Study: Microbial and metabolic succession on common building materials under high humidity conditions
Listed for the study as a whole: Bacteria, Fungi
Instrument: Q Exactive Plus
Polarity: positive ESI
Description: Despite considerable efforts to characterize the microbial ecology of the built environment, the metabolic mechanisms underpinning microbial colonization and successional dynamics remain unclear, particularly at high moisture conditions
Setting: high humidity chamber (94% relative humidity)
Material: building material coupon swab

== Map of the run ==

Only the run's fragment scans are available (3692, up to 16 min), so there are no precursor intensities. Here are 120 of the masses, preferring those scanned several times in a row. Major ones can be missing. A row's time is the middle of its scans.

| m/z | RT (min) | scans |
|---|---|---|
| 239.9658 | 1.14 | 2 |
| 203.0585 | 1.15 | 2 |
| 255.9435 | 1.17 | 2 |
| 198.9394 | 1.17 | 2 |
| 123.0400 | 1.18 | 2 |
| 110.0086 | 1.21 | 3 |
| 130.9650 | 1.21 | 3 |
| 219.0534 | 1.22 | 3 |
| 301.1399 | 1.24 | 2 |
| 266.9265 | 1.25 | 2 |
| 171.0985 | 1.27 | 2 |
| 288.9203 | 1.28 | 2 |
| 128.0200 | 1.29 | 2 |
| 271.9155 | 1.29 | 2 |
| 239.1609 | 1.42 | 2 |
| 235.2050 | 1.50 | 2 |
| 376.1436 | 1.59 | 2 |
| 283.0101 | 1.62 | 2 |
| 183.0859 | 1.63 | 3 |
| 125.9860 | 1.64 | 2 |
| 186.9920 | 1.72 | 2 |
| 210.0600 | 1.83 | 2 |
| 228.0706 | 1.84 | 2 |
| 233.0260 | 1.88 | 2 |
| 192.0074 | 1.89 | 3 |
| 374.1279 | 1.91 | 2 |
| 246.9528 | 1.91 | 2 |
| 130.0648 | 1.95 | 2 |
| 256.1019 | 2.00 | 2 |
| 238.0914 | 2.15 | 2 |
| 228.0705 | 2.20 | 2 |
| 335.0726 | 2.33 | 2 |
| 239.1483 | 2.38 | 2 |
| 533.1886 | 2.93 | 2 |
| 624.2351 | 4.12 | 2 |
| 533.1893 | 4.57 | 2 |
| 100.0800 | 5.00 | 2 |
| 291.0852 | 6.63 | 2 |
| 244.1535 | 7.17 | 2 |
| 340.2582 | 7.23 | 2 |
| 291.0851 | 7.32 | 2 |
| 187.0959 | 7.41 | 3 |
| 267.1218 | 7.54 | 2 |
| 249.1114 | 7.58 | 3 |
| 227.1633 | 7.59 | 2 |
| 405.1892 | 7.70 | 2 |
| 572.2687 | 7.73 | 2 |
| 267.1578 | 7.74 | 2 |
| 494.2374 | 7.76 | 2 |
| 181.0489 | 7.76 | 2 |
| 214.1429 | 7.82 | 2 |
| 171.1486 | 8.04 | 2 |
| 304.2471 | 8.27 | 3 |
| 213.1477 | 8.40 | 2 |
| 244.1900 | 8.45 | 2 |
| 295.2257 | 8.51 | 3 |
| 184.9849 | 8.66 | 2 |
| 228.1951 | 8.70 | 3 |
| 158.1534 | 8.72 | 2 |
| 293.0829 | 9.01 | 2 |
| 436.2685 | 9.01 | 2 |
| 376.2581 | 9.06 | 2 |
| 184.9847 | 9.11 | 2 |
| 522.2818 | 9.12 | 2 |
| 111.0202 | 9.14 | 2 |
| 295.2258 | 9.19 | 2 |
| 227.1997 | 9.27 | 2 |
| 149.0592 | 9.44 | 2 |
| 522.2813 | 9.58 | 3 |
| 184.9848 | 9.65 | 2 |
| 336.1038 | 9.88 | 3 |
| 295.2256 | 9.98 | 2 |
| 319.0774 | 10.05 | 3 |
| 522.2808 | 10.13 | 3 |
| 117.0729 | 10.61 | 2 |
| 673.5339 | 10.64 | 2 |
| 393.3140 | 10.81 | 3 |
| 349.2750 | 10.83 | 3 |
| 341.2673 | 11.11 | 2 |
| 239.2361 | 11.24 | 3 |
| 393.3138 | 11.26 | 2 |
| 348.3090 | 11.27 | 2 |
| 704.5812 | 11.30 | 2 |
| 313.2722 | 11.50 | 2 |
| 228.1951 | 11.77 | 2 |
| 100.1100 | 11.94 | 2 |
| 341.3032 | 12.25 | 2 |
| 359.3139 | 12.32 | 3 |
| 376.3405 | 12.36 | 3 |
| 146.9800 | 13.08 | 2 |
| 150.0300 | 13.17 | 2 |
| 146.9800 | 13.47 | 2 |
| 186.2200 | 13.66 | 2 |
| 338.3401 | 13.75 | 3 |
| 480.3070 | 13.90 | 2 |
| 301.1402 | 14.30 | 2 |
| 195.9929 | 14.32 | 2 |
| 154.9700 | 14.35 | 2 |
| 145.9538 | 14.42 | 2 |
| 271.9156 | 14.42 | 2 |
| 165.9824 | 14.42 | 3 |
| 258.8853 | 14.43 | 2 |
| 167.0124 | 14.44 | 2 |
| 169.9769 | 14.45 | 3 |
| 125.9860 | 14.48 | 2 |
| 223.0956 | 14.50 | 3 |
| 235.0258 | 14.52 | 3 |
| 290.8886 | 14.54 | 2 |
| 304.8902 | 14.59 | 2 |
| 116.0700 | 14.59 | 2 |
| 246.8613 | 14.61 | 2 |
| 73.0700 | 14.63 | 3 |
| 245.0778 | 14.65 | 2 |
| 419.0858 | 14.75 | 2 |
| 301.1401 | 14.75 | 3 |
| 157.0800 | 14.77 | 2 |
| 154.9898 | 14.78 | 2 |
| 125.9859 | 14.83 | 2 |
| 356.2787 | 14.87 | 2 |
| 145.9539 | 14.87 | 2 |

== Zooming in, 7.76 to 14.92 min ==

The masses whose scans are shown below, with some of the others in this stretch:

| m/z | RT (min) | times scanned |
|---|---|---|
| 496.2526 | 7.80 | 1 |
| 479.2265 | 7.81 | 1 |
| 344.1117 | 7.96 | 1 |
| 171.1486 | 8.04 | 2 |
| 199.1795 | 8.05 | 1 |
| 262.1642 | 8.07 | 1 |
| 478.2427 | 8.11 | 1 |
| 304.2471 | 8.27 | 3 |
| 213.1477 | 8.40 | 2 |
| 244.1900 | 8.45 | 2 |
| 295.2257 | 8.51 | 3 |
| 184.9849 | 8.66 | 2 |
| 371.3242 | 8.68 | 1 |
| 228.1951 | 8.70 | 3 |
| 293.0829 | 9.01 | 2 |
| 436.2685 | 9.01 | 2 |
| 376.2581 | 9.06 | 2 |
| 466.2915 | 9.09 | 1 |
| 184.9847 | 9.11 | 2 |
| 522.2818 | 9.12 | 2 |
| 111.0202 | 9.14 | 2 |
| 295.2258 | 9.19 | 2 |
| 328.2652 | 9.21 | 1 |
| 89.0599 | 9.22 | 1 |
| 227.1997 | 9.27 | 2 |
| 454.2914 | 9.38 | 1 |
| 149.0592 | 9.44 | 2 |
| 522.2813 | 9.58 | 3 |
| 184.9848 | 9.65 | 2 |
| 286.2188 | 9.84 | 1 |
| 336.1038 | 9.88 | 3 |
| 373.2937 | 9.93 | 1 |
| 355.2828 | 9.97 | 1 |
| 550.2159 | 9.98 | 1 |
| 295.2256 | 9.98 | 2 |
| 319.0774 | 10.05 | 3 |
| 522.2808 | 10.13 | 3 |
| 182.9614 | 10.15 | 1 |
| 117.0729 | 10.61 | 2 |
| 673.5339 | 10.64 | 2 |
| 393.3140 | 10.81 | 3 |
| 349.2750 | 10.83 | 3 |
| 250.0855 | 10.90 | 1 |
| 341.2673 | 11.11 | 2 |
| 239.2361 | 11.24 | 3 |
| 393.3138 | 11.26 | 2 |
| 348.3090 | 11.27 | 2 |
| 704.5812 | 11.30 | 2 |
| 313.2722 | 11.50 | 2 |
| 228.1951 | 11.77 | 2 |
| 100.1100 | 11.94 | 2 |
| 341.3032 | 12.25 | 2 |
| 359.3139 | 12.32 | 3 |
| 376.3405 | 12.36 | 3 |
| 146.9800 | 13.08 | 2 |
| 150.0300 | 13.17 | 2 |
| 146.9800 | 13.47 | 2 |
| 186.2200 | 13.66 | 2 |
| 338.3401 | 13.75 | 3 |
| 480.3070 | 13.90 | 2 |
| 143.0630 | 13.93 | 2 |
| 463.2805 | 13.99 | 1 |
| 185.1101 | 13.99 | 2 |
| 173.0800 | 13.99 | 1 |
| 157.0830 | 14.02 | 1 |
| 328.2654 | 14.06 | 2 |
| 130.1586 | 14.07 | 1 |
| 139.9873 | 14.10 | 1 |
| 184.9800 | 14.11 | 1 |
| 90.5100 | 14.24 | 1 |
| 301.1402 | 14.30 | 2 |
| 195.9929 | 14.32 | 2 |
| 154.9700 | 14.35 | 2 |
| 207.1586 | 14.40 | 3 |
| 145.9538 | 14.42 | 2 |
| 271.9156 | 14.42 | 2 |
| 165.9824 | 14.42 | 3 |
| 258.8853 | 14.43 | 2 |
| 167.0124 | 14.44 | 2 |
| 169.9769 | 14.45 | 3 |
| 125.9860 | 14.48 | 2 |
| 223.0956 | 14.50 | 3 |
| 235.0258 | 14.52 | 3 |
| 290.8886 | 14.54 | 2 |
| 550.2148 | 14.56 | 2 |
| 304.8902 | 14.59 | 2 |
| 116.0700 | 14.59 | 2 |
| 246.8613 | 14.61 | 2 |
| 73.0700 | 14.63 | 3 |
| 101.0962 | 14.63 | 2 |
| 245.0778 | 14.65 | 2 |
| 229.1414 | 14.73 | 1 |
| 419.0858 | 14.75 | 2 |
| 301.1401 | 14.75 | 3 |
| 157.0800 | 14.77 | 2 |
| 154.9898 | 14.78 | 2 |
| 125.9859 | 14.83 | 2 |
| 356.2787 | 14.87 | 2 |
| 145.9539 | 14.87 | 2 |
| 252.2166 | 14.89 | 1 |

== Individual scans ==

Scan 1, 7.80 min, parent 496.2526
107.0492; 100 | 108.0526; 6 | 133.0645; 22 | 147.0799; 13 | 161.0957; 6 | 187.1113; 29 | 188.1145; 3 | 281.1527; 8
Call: Tentatively OCC1OC(OC(CCc2ccc(O)cc2)CC(O)CCc2ccc(O)cc2)C(O)C(O)C1O or a related isomer (C25H34O9, [M+NH4]+). Estimated probability 0.52.
Peaks:
  187.1113 C13H15O+
  161.0957 C11H13O+
  147.0799 C10H11O+
  133.0645 C9H9O+
  107.0492 C7H7O+

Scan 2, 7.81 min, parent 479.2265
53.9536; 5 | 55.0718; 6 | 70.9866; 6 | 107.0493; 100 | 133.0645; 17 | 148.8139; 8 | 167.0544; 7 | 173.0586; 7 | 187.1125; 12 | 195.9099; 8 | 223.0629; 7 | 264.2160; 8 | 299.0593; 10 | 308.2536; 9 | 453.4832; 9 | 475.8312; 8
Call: Elutes with scan 1, and together they fit one molecule, C25H34O9, as [M+NH4]+ there and [M+H]+ here. The ion is then C25H35O9+.
Peaks:
  187.1125 C13H15O+
  173.0586 C11H9O2+
  167.0544 C5H11O6+
  133.0645 C9H9O+
  107.0493 C7H7O+
Structure candidates for C25H34O9 [M+H]+, most likely first:
  34% OCC1OC(OC(CCc2ccc(O)cc2)CC(O)CCc2ccc(O)cc2)C(O)C(O)C1O
  19% OCC1OC(OC(CCCCc2ccc(O)c(O)c2)CCc2ccc(O)cc2)C(O)C(O)C1O
  47% not listed

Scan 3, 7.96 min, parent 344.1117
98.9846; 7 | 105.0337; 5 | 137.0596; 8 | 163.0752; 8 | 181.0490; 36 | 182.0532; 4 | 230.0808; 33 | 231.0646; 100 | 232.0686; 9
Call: Ion C18H18NO6+, likely [M+H]+ of C18H17NO6; structure open. Estimated probability 0.91.
Peaks:
  231.0646 C13H11O4+ loss of C5H7NO2
  230.0808 C13H12NO3+ loss of C5H6O3
  181.0490 C9H9O4+ loss of C9H9NO2
  163.0752 C10H11O2+ loss of C8H7NO4
  137.0596 C8H9O2+
  105.0337 C7H5O+
Structure candidates for C18H17NO6 [M+H]+, most likely first:
  52% Pestalamide A, CC(CC(=O)NC(=O)c1coc(Cc2ccccc2)cc1=O)C(=O)O
  3% CC(CC(=O)O)C(=O)NC(=O)c1coc(Cc2ccccc2)cc1=O (in silico)
  45% not listed

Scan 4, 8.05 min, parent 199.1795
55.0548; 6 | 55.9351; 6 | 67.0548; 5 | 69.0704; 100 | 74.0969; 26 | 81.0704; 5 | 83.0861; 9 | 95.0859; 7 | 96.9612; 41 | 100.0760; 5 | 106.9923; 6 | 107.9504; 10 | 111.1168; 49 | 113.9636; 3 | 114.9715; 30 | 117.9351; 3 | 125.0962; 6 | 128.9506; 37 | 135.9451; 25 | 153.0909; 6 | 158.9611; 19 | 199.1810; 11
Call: Best ion formula, uncertain: C11H23N2O+. This spectrum alone may not be enough to confirm it. Estimated probability 0.82.
Peaks:
  199.1810 C11H23N2O+ precursor
  125.0962 C8H13O+ loss of C3H10N2
  111.1168 C8H15+ loss of C3H8N2O
  100.0760 C5H10NO+ loss of C6H13N
  95.0859 C7H11+ loss of C4H12N2O
  83.0861 C6H11+ loss of C5H12N2O
  81.0704 C6H9+ loss of C5H14N2O
  74.0969 C4H12N+ loss of C7H11NO
  69.0704 C5H9+ loss of C6H14N2O
  67.0548 C5H7+ loss of C6H16N2O
  55.0548 C4H7+ loss of C7H16N2O
Structure candidates for C11H22N2O [M+H]+, most likely first:
  22% 3-cyclohexyl-1,1-diethylurea, CCN(CC)C(=O)NC1CCCCC1
  78% not listed

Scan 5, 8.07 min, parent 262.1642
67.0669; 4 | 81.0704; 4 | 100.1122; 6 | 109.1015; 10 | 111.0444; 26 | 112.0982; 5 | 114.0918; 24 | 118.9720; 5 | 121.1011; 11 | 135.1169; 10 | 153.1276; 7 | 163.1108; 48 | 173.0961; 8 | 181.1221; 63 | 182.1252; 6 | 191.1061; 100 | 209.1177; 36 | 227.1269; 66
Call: The ion is C12H24NO5+. Estimated probability 1.00.
Peaks:
  227.1269 C12H19O4+ loss of H2O + NH3
  209.1177 C12H17O3+ loss of 2 H2O + NH3
  191.1061 C12H15O2+
  181.1221 C11H17O2+
  173.0961 C12H13O+
  163.1108 C11H15O+
  153.1276 C10H17O+ loss of C2H7NO4
  135.1169 C10H15+
  121.1011 C9H13+
  111.0444 C6H7O2+
  109.1015 C8H13+ loss of C4H11NO5
  81.0704 C6H9+ loss of C6H15NO5

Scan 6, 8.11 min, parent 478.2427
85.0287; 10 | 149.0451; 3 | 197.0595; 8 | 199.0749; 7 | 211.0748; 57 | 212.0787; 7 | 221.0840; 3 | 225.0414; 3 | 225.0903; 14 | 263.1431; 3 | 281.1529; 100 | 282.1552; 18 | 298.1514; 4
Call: Ion C25H36NO8+, likely [M+NH4]+ of C25H32O8; structure open. Estimated probability 0.97.
Peaks:
  281.1529 C19H21O2+ loss of C6H15NO6
  225.0903 C15H13O2+
  211.0748 C14H11O2+
  199.0749 C13H11O2+
  197.0595 C13H9O2+
  85.0287 C4H5O2+

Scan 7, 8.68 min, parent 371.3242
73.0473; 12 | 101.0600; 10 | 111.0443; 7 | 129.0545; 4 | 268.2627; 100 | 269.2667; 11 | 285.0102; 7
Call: The ion is C21H43N2O3+. Estimated probability 1.00.
Peaks:
  268.2627 C17H34NO+ loss of C4H9NO2
  111.0443 C6H7O2+
  101.0600 C5H9O2+

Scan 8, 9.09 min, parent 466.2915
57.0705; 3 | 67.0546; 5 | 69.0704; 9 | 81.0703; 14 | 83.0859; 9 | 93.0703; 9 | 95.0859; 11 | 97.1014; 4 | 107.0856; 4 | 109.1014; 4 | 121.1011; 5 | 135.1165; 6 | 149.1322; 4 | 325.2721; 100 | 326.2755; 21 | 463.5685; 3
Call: LPE 17:1, C22H44NO7P, [M+H]+; lysophosphatidylethanolamine by its class-specific fragments.
Peaks:
  325.2721 C20H37O3+ loss of C2H8NO4P
  135.1165 C10H15+
  121.1011 C9H13+
  95.0859 C7H11+
  93.0703 C7H9+
  83.0859 C6H11+
  81.0703 C6H9+
  69.0704 C5H9+
  67.0546 C5H7+

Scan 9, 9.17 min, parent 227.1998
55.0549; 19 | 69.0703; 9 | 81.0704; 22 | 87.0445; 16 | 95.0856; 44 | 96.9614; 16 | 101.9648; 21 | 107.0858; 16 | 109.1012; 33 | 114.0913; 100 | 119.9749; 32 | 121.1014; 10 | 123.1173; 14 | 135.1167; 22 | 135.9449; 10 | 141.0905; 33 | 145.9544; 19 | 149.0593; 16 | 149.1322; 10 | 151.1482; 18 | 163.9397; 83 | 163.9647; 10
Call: Best ion formula, uncertain: C14H27O2+. Much of the strong signal is not assigned to this ion.

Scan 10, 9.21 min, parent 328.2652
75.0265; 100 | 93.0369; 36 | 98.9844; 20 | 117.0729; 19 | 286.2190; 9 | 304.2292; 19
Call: Tentative formulas, best first: C19H38NOS+ 0.13.

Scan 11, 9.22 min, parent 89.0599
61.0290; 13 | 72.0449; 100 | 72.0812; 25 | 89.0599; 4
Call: Best ion formula, uncertain: C4H9O2+. Possibly formed in the source. Much of the strong signal is not assigned to this ion.

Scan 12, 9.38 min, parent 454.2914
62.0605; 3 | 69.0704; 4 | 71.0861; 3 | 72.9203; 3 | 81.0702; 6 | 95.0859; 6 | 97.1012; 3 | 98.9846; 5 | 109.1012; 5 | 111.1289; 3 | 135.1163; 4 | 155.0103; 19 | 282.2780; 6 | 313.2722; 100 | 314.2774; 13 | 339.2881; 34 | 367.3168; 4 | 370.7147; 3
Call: Fragments are those of a lysophosphatidylethanolamine. Mass fits LPE 16:0, C21H44NO7P, as [M+H]+.
Peaks:
  313.2722 C19H37O3+ loss of C2H8NO4P
  282.2780 C18H36NO+ loss of C3H9O6P
  155.0103 C3H8O5P+
  135.1163 C10H15+
  109.1012 C8H13+
  98.9846 H4O4P+
  95.0859 C7H11+
  81.0702 C6H9+
  69.0704 C5H9+

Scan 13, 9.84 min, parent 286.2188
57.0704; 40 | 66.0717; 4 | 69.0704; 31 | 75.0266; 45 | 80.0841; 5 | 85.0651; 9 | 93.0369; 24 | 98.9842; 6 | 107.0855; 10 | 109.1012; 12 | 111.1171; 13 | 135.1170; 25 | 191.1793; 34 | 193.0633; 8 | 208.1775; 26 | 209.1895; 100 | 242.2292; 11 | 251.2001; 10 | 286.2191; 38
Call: Formula only (level 4): ion C16H32NOS+; adduct uncertain.
Peaks:
  286.2191 C16H32NOS+ precursor
  209.1895 C14H25O+ loss of C2H7NS
  191.1793 C14H23+
  135.1170 C10H15+
  111.1171 C8H15+ loss of C8H17NOS
  109.1012 C8H13+ loss of C8H19NOS
  107.0855 C8H11+
  93.0369 C3H9OS+ loss of C13H23N
  85.0651 C5H9O+
  75.0266 C3H7S+
  69.0704 C5H9+
  57.0704 C4H9+

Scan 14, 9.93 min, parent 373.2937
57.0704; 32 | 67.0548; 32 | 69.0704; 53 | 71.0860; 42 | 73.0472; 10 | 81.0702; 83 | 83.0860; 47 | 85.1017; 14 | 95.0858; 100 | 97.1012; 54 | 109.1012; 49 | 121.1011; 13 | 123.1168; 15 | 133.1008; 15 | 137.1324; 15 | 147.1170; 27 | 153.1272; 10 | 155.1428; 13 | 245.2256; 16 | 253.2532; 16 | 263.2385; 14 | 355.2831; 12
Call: Likely the lipid MG 18:1;O (C21H40O5, [M+H]+). Estimated probability 0.88.
Peaks:
  355.2831 C21H39O4+ loss of H2O
  253.2532 C17H33O+ loss of C4H8O4
  245.2256 C18H29+
  155.1428 C10H19O+
  153.1272 C10H17O+
  147.1170 C11H15+
  137.1324 C10H17+
  133.1008 C10H13+
  123.1168 C9H15+
  121.1011 C9H13+
  109.1012 C8H13+
  97.1012 C7H13+
  95.0858 C7H11+
  85.1017 C6H13+
  83.0860 C6H11+
  81.0702 C6H9+
  71.0860 C5H11+
  69.0704 C5H9+
  67.0548 C5H7+
  57.0704 C4H9+

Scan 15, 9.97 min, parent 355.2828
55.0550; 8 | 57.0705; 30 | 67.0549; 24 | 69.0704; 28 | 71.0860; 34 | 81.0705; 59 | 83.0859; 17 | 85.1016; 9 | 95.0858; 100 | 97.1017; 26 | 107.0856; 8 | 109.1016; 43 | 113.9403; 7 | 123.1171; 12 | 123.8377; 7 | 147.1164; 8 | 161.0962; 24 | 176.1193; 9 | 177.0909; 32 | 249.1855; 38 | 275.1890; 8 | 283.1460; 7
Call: Elutes with scan 14, and the two masses fit one molecule, C21H40O5, as [M+H]+ there and [M+H-H2O]+ here. So this ion is probably C21H39O4+.
Peaks:
  177.0909 C11H13O2+
  161.0962 C11H13O+
  147.1164 C11H15+
  123.1171 C9H15+
  109.1016 C8H13+
  107.0856 C8H11+
  97.1017 C7H13+
  95.0858 C7H11+
  85.1016 C6H13+
  83.0859 C6H11+
  81.0705 C6H9+
  71.0860 C5H11+
  69.0704 C5H9+
  67.0549 C5H7+
  57.0705 C4H9+
  55.0550 C4H7+

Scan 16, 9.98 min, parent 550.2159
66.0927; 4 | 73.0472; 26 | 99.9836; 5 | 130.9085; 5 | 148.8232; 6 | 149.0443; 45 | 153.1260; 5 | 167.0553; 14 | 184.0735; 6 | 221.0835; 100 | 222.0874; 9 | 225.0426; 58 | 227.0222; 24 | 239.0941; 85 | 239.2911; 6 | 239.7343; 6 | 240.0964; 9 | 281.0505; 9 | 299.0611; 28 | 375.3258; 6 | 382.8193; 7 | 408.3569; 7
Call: Reads as siloxane background ion. Estimated probability 0.95.

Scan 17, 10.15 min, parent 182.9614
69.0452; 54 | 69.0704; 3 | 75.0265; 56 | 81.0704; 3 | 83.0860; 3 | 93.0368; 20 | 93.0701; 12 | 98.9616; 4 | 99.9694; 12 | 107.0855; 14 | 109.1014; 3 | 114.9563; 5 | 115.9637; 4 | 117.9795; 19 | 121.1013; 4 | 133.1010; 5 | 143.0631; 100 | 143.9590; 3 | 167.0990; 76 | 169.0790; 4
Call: No annotation.

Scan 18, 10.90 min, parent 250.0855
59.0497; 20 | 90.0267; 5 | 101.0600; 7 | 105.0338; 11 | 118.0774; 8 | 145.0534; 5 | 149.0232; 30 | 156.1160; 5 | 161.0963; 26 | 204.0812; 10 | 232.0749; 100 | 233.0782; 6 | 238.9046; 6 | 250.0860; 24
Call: Ion C16H12NO2+, likely [M+H]+ of C16H11NO2; structure open. Estimated probability 0.95.
Peaks:
  250.0860 C16H12NO2+ precursor
  232.0749 C16H10NO+ loss of H2O
  204.0812 C15H10N+ loss of CH2O2
  105.0338 C7H5O+ loss of C9H7NO

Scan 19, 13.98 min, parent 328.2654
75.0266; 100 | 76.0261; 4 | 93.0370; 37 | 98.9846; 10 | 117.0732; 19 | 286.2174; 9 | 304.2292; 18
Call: Tentative formulas, best first: C19H38NOS+ 0.18.

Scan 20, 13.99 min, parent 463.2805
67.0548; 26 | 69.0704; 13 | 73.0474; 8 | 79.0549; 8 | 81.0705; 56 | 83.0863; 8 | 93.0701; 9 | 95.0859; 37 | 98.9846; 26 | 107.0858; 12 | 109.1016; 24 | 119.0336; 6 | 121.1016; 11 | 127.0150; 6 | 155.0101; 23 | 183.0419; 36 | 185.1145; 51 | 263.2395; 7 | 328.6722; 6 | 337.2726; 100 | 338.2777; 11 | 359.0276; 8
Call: Tentatively CCCCCC=CCC=CCCCCCCCC(=O)OCC(O)COP(=O)(O)OCC or a related isomer (C23H43O7P, [M+H]+). Estimated probability 0.52. Likely class: Glycerophospholipids.
Peaks:
  337.2726 C21H37O3+ loss of C2H7O4P
  183.0419 C5H12O5P+
  155.0101 C3H8O5P+
  127.0150 C2H8O4P+
  121.1016 C9H13+
  119.0336 C4H7O4+
  109.1016 C8H13+
  107.0858 C8H11+
  98.9846 H4O4P+
  95.0859 C7H11+
  93.0701 C7H9+
  83.0863 C6H11+
  81.0705 C6H9+
  79.0549 C6H7+
  69.0704 C5H9+
  67.0548 C5H7+
Structure candidates for C23H43O7P [M+H]+, most likely first:
  30% CCCCCC=CCC=CCCCCCCCC(=O)OCC(O)COP(=O)(O)OCC
  3% CCCCCC=CCC=CCCCCCCCC(=O)OC(CO)COP(=O)(O)OCC (in silico)
  67% not listed

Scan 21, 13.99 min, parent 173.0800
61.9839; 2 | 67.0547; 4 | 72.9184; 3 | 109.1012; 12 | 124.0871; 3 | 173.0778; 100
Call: Fragments with one fitting formula: 67.0547 C5H7+. Tentative formulas, best first: C8H13O4+ 0.38.

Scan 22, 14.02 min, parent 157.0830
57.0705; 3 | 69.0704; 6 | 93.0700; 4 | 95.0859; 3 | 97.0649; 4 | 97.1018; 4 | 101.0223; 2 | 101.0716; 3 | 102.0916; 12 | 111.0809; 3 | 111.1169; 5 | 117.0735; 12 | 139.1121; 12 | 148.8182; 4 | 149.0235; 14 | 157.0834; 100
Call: The ion is C6H14NaO3+. Another ion of the same compound would help confirm this.

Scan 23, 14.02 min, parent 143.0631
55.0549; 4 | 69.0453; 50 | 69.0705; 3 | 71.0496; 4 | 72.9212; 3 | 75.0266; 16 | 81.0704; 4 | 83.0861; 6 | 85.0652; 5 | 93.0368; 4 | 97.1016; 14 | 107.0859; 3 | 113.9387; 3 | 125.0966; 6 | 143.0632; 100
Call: Ion C6H11N2S+, likely [M+H]+ of C6H10N2S; structure open. A better scan would help confirm this. Estimated probability 0.80.
Peaks:
  143.0632 C6H11N2S+ precursor
  83.0861 C6H11+ loss of N2S
  81.0704 C6H9+ loss of H2N2S
  75.0266 C3H7S+ loss of C3H4N2
  69.0705 C5H9+ loss of CH2N2S
  69.0453 C3H5N2+ loss of C3H6S
  55.0549 C4H7+ loss of C2H4N2S
Structure candidates for C6H10N2S [M+H]+, most likely first:
  39% 3-imidazol-1-ylpropane-1-thiol, SCCCn1ccnc1
  61% not listed

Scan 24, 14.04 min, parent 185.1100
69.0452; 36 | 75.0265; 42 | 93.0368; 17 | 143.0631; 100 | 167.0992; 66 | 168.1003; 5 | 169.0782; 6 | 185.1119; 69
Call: Neutral losses: H2O to 167.0992, C3H6 to 143.0631. Fragments with one fitting formula: 69.0452 C3H5N2+.

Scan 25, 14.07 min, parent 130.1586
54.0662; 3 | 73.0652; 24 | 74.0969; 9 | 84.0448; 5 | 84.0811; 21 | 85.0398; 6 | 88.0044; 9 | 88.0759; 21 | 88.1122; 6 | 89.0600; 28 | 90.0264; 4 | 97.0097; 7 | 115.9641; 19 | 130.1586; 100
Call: The ion is C8H20N+.

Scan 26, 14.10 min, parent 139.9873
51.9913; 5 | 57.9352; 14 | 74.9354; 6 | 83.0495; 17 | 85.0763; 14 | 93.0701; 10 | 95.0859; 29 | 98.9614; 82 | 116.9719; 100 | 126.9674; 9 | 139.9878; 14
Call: Not annotated.

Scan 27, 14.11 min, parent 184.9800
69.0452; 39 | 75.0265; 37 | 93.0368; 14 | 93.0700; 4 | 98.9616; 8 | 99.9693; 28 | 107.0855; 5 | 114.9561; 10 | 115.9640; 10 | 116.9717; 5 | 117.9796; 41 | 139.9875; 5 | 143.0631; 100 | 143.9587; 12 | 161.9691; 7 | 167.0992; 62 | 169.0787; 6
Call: Reads as inorganic or metal-containing ion. A better scan would help confirm this. Estimated probability 0.78.

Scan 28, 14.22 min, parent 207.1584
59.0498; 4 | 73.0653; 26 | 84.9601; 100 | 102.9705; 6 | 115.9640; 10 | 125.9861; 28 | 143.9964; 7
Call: Ion C10H23O4+, likely [M+H]+ of C10H22O4; structure open. Much of the strong signal is not assigned to this ion.

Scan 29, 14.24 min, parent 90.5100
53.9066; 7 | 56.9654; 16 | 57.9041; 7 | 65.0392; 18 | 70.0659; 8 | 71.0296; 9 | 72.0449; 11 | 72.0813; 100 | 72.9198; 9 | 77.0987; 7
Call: Unassigned.

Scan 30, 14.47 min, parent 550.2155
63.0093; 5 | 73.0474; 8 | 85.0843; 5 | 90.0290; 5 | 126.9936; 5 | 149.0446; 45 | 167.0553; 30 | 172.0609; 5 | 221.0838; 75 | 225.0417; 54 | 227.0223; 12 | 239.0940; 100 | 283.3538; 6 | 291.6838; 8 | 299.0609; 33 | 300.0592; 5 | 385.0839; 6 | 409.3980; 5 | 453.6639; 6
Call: Reads as siloxane background ion. Estimated probability 0.95.

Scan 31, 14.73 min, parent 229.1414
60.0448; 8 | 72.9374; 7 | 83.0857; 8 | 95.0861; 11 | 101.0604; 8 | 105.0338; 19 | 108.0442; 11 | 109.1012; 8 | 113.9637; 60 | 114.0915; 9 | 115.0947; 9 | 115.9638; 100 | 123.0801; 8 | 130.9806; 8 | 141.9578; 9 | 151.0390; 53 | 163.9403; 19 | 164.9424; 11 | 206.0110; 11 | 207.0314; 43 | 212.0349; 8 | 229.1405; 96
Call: Best ion formula, uncertain: C10H22NaO4+. Another ion of the same compound would help confirm this. Much of the strong signal is not assigned to this ion.

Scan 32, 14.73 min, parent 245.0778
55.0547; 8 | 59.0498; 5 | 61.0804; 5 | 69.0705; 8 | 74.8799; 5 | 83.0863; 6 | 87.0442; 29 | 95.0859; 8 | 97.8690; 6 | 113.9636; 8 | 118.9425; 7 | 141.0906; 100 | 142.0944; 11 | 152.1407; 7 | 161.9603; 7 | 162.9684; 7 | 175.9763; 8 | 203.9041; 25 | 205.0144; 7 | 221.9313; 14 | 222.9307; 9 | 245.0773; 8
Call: [M+Na]+ of C12H14O4, probably Diethyl phthalate, CCOC(=O)c1ccccc1C(=O)OCC. Another ion of the same compound would help confirm this. Estimated probability 0.89.
Peaks:
  245.0773 C12H14NaO4+ precursor
  141.0906 C8H13O2+ loss of C4HNaO2
  95.0859 C7H11+ loss of C5H3NaO4
  87.0442 C4H7O2+ loss of C8H7NaO2
  83.0863 C6H11+ loss of C6H3NaO4
  69.0705 C5H9+ loss of C7H5NaO4
  59.0498 C3H7O+ loss of C9H7NaO3
  55.0547 C4H7+ loss of C8H7NaO4

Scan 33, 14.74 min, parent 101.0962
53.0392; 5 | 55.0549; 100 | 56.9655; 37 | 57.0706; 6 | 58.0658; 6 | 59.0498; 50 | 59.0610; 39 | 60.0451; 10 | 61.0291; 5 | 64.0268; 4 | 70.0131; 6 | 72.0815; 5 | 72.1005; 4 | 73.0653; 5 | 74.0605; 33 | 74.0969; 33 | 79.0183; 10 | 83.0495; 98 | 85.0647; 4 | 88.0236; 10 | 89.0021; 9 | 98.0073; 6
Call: Best ion formula, uncertain: C6H13O+. A better scan would help confirm this.

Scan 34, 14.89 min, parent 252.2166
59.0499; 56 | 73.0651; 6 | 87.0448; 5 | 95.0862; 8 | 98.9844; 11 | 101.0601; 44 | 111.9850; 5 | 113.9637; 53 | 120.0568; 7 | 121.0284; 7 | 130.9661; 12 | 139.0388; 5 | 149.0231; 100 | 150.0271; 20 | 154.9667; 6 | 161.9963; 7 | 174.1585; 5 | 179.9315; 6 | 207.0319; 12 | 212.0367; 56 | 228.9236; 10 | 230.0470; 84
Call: Not annotated.

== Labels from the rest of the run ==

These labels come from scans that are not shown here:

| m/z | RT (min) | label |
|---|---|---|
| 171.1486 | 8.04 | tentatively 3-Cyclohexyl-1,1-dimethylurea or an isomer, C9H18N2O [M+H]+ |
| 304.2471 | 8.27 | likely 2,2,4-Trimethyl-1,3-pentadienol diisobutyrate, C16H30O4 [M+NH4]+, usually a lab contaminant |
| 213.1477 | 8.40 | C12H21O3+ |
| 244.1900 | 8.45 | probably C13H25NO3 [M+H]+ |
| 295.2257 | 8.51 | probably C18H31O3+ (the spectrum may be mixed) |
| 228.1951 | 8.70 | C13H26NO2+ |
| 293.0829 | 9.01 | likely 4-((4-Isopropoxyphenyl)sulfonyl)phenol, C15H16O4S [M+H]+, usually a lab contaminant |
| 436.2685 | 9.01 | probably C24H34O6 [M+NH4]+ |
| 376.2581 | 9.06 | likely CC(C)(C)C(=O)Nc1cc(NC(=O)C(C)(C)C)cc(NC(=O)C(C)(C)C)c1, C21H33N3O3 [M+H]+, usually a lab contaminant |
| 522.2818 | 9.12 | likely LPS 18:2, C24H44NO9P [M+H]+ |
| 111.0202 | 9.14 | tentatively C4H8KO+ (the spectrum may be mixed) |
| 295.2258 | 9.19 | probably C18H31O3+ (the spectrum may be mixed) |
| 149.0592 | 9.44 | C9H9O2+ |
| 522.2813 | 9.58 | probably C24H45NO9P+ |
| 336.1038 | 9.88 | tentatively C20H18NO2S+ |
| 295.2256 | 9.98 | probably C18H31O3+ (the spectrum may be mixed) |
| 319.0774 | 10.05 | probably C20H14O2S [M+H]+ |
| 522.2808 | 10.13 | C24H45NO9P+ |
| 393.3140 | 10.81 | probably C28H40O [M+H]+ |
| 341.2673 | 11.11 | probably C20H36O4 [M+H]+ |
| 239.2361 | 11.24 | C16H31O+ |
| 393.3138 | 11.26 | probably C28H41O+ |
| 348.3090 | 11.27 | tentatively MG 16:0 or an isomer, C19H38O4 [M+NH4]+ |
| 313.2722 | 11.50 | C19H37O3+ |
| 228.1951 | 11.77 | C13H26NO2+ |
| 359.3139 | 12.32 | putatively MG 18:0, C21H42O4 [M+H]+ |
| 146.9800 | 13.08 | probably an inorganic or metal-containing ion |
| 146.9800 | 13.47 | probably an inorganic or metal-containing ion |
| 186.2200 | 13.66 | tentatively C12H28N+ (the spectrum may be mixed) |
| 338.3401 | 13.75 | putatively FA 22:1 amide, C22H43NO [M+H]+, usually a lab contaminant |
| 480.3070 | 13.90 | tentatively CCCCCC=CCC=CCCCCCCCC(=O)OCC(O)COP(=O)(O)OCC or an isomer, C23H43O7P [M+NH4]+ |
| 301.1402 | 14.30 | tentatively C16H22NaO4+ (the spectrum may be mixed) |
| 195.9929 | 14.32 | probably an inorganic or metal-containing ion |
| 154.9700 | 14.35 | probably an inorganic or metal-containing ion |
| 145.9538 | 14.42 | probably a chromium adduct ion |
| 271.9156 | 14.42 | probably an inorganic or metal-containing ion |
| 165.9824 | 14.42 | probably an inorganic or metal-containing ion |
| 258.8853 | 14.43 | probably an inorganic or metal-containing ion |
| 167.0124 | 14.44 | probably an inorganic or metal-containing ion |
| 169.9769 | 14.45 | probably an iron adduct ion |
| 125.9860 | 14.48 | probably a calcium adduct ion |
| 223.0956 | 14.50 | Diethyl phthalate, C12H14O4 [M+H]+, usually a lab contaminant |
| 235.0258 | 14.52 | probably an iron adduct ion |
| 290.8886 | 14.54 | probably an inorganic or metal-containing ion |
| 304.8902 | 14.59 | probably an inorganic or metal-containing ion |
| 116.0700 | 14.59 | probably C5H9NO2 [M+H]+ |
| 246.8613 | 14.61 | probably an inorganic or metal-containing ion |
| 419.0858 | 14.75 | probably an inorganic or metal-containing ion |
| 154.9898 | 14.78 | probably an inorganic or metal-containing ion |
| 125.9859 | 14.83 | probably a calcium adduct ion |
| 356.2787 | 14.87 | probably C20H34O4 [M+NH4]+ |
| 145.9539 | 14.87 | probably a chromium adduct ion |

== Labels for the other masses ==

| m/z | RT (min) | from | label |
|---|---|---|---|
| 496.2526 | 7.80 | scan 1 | tentatively OCC1OC(OC(CCc2ccc(O)cc2)CC(O)CCc2ccc(O)cc2)C(O)C(O)C1O or an isomer, C25H34O9 [M+NH4]+ |
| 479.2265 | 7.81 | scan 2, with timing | probably [M+H]+ of the molecule that gives 496.2526 (C25H34O9) |
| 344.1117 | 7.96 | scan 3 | probably C18H17NO6 [M+H]+ |
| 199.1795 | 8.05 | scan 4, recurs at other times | tentatively C11H23N2O+ (perhaps background, or a peak's tail) |
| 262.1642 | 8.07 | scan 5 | C12H24NO5+ |
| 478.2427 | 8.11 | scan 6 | probably C25H32O8 [M+NH4]+ |
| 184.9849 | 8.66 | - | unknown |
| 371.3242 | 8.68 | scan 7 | C21H43N2O3+ |
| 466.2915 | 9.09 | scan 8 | LPE 17:1, C22H44NO7P [M+H]+ |
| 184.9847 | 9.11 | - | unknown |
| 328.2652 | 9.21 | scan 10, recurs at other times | unknown (perhaps background, or a peak's tail) |
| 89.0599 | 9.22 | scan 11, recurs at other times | tentatively C4H9O2+ (the spectrum may be mixed) (perhaps background, or a peak's tail) |
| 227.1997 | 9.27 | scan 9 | tentatively C14H27O2+ (the spectrum may be mixed) |
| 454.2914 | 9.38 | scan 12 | LPE 16:0, C21H44NO7P [M+H]+ |
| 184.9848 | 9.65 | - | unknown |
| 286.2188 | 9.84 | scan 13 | C16H32NOS+ |
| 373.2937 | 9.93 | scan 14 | likely MG 18:1;O, C21H40O5 [M+H]+ |
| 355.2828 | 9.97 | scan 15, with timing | probably [M+H-H2O]+ of the molecule that gives 373.2937 (likely MG 18:1;O) |
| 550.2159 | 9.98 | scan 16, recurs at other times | probably a siloxane background ion (perhaps background, or a peak's tail) |
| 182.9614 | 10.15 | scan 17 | unknown |
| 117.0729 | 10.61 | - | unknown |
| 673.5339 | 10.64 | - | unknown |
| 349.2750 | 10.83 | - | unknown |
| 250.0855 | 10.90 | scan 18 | probably C16H11NO2 [M+H]+ |
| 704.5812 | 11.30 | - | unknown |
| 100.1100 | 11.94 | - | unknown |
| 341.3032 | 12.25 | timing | probably [M+H-H2O]+ of the molecule that gives 359.3139 (putatively MG 18:0) |
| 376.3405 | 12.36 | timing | probably [M+NH4]+ of the molecule that gives 359.3139 (putatively MG 18:0) |
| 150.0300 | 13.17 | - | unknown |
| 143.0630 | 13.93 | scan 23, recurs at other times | probably C6H10N2S [M+H]+ (perhaps background, or a peak's tail) |
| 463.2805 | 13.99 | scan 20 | tentatively CCCCCC=CCC=CCCCCCCCC(=O)OCC(O)COP(=O)(O)OCC or an isomer, C23H43O7P [M+H]+ |
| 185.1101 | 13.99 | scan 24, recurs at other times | unknown (perhaps background, or a peak's tail) |
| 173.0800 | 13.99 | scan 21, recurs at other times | unknown (perhaps background, or a peak's tail) |
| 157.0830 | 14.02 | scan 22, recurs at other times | probably C6H14NaO3+ (perhaps background, or a peak's tail) |
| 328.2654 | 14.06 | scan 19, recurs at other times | unknown (perhaps background, or a peak's tail) |
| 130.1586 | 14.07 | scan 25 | probably C8H20N+ |
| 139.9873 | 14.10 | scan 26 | unknown |
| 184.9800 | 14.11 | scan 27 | probably an inorganic or metal-containing ion |
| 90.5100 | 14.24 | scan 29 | unknown |
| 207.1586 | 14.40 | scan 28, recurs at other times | probably C10H22O4 [M+H]+ (the spectrum may be mixed) (perhaps background, or a peak's tail) |
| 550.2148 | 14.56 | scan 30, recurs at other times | probably a siloxane background ion (perhaps background, or a peak's tail) |
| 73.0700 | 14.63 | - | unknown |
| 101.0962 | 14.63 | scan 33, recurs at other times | tentatively C6H13O+ (perhaps background, or a peak's tail) |
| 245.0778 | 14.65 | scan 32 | likely Diethyl phthalate, C12H14O4 [M+Na]+, usually a lab contaminant |
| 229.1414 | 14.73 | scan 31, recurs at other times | tentatively C10H22NaO4+ (the spectrum may be mixed) (perhaps background, or a peak's tail) |
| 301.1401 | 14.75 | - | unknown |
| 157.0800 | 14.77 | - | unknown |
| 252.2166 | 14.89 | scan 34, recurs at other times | unknown (perhaps background, or a peak's tail) |

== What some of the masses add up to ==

- At 7.80 min, 2 masses probably come from one molecule, tentatively OCC1OC(OC(CCc2ccc(O)cc2)CC(O)CCc2ccc(O)cc2)C(O)C(O)C1O or an isomer (C25H34O9): 496.2526 [M+NH4]+ and 479.2265 [M+H]+.
- At 9.93 min, 2 masses probably come from one molecule, likely MG 18:1;O (C21H40O5): 373.2937 [M+H]+ and 355.2828 [M+H-H2O]+.
- At 12.32 min, 3 masses probably come from one molecule, putatively MG 18:0 (C21H42O4): 359.3139 [M+H]+, 376.3405 [M+NH4]+ and 341.3032 [M+H-H2O]+.